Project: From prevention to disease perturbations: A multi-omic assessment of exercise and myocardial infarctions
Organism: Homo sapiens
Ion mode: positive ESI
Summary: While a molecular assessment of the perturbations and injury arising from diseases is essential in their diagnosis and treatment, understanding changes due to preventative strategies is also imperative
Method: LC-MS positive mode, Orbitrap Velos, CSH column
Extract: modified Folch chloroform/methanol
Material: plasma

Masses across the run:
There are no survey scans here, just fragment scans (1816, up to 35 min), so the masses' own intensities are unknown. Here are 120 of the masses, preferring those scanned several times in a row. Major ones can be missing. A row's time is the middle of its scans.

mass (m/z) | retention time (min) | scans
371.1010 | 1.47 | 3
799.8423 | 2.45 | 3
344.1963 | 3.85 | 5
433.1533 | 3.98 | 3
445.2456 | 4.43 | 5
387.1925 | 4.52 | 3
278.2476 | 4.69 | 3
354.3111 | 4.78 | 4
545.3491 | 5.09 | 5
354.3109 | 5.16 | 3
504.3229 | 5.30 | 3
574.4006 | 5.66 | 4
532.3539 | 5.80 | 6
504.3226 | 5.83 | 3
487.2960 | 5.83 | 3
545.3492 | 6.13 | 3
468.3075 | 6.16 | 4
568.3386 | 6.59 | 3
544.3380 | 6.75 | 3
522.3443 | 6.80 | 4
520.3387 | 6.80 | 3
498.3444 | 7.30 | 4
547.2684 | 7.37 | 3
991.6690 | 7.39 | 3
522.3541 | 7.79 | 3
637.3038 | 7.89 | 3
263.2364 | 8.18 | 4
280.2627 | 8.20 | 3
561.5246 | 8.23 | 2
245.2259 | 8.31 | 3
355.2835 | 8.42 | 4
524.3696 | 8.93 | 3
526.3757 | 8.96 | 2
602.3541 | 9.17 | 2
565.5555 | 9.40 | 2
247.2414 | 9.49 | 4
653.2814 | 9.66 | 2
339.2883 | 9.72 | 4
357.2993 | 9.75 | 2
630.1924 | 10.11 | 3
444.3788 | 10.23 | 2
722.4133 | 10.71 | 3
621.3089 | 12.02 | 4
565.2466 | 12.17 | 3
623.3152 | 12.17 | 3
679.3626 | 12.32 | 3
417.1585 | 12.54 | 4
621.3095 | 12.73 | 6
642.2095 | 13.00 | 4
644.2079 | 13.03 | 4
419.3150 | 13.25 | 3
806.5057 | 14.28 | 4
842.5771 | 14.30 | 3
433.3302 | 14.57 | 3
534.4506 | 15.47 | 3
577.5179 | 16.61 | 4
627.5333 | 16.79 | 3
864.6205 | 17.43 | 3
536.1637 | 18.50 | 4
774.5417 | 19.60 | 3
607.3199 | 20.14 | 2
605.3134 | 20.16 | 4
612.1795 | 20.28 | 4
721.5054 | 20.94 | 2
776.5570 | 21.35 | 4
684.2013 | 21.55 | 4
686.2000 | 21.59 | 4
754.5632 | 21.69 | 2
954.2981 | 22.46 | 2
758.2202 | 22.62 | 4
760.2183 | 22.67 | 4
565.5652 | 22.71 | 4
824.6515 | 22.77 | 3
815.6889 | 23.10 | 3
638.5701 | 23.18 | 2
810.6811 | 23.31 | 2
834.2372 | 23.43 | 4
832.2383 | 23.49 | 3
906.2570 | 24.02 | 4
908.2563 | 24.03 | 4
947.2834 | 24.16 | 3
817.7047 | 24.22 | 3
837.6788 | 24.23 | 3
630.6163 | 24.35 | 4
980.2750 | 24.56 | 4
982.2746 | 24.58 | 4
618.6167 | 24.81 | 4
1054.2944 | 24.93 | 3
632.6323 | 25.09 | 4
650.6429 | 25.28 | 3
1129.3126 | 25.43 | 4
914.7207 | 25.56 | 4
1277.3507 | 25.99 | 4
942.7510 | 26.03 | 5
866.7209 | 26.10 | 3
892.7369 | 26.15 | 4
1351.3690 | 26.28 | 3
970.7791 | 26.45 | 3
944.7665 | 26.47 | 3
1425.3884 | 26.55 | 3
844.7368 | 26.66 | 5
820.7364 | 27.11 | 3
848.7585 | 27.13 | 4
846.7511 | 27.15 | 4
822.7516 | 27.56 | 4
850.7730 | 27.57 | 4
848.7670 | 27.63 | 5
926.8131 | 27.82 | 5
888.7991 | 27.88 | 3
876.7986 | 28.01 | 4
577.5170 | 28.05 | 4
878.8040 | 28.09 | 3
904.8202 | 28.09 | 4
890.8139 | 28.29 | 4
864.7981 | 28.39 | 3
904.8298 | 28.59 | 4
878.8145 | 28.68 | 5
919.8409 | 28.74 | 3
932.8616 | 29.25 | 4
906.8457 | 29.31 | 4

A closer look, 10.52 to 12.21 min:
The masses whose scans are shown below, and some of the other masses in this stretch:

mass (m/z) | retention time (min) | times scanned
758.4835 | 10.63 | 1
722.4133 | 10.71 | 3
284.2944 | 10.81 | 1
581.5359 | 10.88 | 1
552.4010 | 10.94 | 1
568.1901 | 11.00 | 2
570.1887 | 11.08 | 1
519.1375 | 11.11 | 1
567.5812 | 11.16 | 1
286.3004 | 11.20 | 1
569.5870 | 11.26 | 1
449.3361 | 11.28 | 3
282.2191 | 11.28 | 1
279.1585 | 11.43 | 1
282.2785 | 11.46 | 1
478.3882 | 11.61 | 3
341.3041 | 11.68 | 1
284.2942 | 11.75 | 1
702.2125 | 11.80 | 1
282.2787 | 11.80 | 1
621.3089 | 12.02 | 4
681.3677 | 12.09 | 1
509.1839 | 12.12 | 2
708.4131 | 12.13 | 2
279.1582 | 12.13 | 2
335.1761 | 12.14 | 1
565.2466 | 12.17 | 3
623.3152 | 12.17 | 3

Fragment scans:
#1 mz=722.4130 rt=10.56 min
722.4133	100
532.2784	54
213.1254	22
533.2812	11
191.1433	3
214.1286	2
Tentatively Antioxidant TH-1790, Cc1cc(C(C)(C)C)c(O)c(C)c1Cn1c(=O)n(Cc2c(C)cc(C(C)(C)C)c(O)c2C)c(=O)n(Cc2c(C)cc(C(C)(C)C)c(O)c2C)c1=O (C42H57N3O6, [M+Na]+). Estimated probability 0.56. Likely class: Benzene and substituted derivatives.
Annotated peaks: 191.1433 C13H19O+; 213.1254 C13H18NaO+; 722.4133 precursor
Ranked candidates for C42H57N3O6 [M+Na]+: Antioxidant TH-1790, Cc1cc(C(C)(C)C)c(O)c(C)c1Cn1c(=O)n(Cc2c(C)cc(C(C)(C)C)c(O)c2C)c(=O)n(Cc2c(C)cc(C(C)(C)C)c(O)c2C)c1=O, p=56%; CCc1cc(Cn2c(=O)n(Cc3cc(CC)c(O)c(C(C)(C)C)c3)c(=O)n(Cc3cc(CC)c(O)c(C(C)(C)C)c3)c2=O)cc(C(C)(C)C)c1O, p=4%; CC(C)c1cc(Cn2c(=O)n(Cc3cc(C(C)C)c(O)c(C(C)C)c3)c(=O)n(Cc3cc(C(C)C)c(O)c(C(C)C)c3)c2=O)cc(C(C)C)c1O, p=4%; not listed, p=36%

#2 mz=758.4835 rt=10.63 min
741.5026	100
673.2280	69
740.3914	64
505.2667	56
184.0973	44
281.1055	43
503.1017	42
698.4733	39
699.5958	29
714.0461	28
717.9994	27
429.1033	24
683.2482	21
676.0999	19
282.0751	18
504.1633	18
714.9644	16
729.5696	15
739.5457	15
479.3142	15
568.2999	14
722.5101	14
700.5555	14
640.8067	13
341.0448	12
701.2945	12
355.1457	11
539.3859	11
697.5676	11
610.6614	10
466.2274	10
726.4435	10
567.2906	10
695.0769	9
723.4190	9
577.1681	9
Ion formula probably C44H64N5O6+. This ion alone may not settle the call. Some main peaks are unassigned, so the spectrum may be mixed.

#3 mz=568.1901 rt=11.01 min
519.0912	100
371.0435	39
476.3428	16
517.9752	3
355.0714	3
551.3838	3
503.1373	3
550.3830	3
Likely siloxane background ion. This scan alone may not settle the call. Estimated probability 0.93.

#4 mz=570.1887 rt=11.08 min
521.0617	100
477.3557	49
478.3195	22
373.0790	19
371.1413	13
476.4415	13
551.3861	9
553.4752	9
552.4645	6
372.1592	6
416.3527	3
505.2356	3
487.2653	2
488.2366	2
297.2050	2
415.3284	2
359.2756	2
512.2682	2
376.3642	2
Ion formula probably C28H32N3O8S+. This scan alone may not settle the call. Some main peaks are unassigned, so the spectrum may be mixed.

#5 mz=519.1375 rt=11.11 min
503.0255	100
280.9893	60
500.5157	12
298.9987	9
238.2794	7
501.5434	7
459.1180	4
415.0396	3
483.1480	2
Likely siloxane background ion. This scan alone may not settle the call. Estimated probability 0.93.

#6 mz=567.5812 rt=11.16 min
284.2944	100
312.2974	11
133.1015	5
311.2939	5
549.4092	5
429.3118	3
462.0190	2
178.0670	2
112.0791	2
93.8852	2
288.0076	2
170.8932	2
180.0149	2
Composition C36H75N2O2+; not identified further. This scan alone may not settle the call. Estimated probability 0.95.
Annotated peaks: 133.1015 C10H13+; 284.2944 C18H38NO+; 311.2939 C20H39O2+

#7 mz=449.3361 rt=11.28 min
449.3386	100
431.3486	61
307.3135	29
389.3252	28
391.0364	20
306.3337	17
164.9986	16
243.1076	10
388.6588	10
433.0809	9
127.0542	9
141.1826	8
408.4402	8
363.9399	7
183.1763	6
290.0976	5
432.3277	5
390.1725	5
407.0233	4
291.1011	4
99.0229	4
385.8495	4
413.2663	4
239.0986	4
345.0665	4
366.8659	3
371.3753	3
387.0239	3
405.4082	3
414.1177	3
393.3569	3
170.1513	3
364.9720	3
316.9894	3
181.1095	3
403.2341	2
Ion formula probably C26H45N2O4+. This scan alone may not settle the call.

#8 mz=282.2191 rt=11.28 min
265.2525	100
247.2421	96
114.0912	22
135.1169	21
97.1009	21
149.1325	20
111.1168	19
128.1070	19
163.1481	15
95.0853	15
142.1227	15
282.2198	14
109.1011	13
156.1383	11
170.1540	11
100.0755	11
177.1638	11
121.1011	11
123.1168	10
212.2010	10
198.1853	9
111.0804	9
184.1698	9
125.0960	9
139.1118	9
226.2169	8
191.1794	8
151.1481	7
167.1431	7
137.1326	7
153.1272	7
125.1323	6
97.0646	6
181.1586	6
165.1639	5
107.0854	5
Low-mass fragments fit 170.1540 C10H20NO+, 167.1431 C11H19O+, 165.1639 C12H21+, 163.1481 C12H19+, 156.1383 C9H18NO+, 153.1272 C10H17O+, 151.1481 C11H19+, 149.1325 C11H17+, 142.1227 C8H16NO+, 139.1118 C9H15O+, 137.1326 C10H17+, 135.1169 C10H15+, 128.1070 C7H14NO+, 125.1323 C9H17+, 125.0960 C8H13O+, 123.1168 C9H15+, 121.1011 C9H13+, 114.0912 C6H12NO+, 111.1168 C8H15+, 111.0804 C7H11O+, 109.1011 C8H13+, 107.0854 C8H11+, 100.0755 C5H10NO+, 97.1009 C7H13+, 97.0646 C6H9O+, 95.0853 C7H11+.

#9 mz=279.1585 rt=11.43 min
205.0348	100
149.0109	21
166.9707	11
Ion formula probably C16H23O4+. This scan alone may not settle the call. Some main peaks are unassigned, so the spectrum may be mixed.

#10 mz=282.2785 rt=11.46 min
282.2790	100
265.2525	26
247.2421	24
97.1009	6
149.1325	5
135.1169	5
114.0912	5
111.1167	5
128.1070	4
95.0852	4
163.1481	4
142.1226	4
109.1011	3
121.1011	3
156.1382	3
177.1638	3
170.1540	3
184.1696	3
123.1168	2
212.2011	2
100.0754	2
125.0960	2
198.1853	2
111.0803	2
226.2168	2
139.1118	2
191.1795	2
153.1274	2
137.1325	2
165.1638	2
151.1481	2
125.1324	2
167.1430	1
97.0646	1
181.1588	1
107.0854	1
A weak lead: FA 18:1 amide, C18H35NO, [M+H]+. Estimated probability 0.58.
Annotated peaks: 95.0852 C7H11+; 97.0646 C6H9O+; 97.1009 C7H13+; 100.0754 C5H10NO+; 107.0854 C8H11+; 109.1011 C8H13+; 111.0803 C7H11O+; 111.1167 C8H15+; 114.0912 C6H12NO+; 121.1011 C9H13+; 123.1168 C9H15+; 125.0960 C8H13O+; 125.1324 C9H17+; 128.1070 C7H14NO+; 135.1169 C10H15+; 137.1325 C10H17+; 139.1118 C9H15O+; 142.1226 C8H16NO+; 149.1325 C11H17+; 151.1481 C11H19+; 153.1274 C10H17O+; 156.1382 C9H18NO+; 165.1638 C12H21+; 167.1430 C11H19O+; 170.1540 C10H20NO+; 181.1588 C12H21O+; 184.1696 C11H22NO+; 198.1853 C12H24NO+; 212.2011 C13H26NO+; 226.2168 C14H28NO+; 247.2421 C18H31+; 265.2525 C18H33O+; 282.2790 precursor

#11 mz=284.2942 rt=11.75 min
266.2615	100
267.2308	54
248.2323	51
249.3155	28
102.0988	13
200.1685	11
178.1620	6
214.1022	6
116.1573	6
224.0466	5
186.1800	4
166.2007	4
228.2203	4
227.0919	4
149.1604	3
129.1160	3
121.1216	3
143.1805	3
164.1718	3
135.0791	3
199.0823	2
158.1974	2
Composition C18H38NO+; not identified further.

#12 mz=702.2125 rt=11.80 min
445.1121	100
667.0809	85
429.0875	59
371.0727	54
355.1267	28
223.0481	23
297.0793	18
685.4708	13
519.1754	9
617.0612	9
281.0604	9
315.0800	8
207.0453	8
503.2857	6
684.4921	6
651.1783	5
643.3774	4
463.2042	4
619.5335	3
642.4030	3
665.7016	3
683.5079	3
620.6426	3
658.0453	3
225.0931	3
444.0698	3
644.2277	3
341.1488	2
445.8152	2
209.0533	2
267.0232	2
Likely siloxane background ion. This scan alone may not settle the call. Estimated probability 0.93.

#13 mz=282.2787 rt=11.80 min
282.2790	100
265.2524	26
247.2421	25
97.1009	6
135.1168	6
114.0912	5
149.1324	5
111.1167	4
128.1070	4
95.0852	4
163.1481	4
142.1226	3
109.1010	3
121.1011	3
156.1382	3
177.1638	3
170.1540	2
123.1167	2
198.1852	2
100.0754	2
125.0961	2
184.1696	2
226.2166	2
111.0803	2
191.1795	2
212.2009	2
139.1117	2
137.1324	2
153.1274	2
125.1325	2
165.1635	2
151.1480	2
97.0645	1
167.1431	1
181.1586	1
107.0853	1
A weak lead: FA 18:1 amide, C18H35NO, [M+H]+. Estimated probability 0.61.
Annotated peaks: 95.0852 C7H11+; 97.0645 C6H9O+; 97.1009 C7H13+; 100.0754 C5H10NO+; 107.0853 C8H11+; 109.1010 C8H13+; 111.0803 C7H11O+; 111.1167 C8H15+; 114.0912 C6H12NO+; 121.1011 C9H13+; 123.1167 C9H15+; 125.0961 C8H13O+; 125.1325 C9H17+; 128.1070 C7H14NO+; 135.1168 C10H15+; 137.1324 C10H17+; 139.1117 C9H15O+; 142.1226 C8H16NO+; 149.1324 C11H17+; 151.1480 C11H19+; 153.1274 C10H17O+; 156.1382 C9H18NO+; 165.1635 C12H21+; 167.1431 C11H19O+; 170.1540 C10H20NO+; 181.1586 C12H21O+; 184.1696 C11H22NO+; 198.1852 C12H24NO+; 212.2009 C13H26NO+; 226.2166 C14H28NO+; 247.2421 C18H31+; 265.2524 C18H33O+; 282.2790 precursor

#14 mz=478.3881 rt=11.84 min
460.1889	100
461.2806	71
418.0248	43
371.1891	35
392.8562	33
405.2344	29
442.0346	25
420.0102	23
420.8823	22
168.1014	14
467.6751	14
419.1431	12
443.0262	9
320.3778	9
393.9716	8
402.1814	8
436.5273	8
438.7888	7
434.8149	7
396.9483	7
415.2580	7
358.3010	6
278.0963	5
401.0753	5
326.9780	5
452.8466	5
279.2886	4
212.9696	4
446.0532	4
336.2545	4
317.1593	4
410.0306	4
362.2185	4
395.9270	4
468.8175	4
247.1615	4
Ion formula probably C29H52NO4+. Some main peaks are unassigned, so the spectrum may be mixed.

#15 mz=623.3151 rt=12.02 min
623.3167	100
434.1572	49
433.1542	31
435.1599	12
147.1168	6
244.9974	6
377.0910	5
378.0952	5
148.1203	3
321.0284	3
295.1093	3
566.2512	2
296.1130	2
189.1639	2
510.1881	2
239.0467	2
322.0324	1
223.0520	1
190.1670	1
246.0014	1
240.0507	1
Ion formula probably C33H51O7P2+. What was isolated is the M+2 isotope of that ion.

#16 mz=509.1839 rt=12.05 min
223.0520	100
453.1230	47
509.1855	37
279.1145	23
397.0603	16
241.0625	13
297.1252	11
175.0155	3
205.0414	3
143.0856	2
Likely metal adduct ion. Estimated probability 0.66.

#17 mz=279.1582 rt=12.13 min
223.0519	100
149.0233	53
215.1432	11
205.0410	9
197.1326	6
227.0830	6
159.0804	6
C16H23O4+; most likely C16H22O4 as [M+H]+. No structure assigned.

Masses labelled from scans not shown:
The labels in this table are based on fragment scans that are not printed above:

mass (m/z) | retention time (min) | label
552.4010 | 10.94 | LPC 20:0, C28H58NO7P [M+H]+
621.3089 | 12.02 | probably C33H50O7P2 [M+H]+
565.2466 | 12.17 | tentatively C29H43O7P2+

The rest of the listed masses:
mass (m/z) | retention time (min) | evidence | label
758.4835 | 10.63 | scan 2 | tentatively C44H64N5O6+ (the spectrum may be mixed)
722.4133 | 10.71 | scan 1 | tentatively Antioxidant TH-1790, C42H57N3O6 [M+Na]+, usually a lab contaminant
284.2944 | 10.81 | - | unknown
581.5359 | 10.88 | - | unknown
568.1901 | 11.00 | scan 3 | probably a siloxane background ion
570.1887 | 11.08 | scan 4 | tentatively C28H32N3O8S+ (the spectrum may be mixed)
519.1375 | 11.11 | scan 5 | probably a siloxane background ion
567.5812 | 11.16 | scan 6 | probably C36H75N2O2+
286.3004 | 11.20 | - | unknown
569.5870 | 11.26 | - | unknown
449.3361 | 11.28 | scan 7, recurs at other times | tentatively C26H45N2O4+ (perhaps background, or a peak's tail)
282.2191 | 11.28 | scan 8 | unknown
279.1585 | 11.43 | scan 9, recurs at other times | tentatively C16H23O4+ (the spectrum may be mixed) (perhaps background, or a peak's tail)
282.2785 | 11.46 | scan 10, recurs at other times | tentatively FA 18:1 amide, C18H35NO [M+H]+, usually a lab contaminant (perhaps background, or a peak's tail)
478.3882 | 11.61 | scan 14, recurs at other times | tentatively C29H52NO4+ (the spectrum may be mixed) (perhaps background, or a peak's tail)
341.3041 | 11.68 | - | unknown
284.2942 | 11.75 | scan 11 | probably C18H38NO+
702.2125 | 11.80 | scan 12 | probably a siloxane background ion
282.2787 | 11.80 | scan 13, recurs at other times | tentatively FA 18:1 amide, C18H35NO [M+H]+, usually a lab contaminant (perhaps background, or a peak's tail)
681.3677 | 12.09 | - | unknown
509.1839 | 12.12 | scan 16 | probably a metal adduct ion
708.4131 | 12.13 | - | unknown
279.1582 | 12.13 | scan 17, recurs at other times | probably C16H22O4 [M+H]+ (perhaps background, or a peak's tail)
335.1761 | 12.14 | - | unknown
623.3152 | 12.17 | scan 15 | perhaps an isotope peak of C33H51O7P2+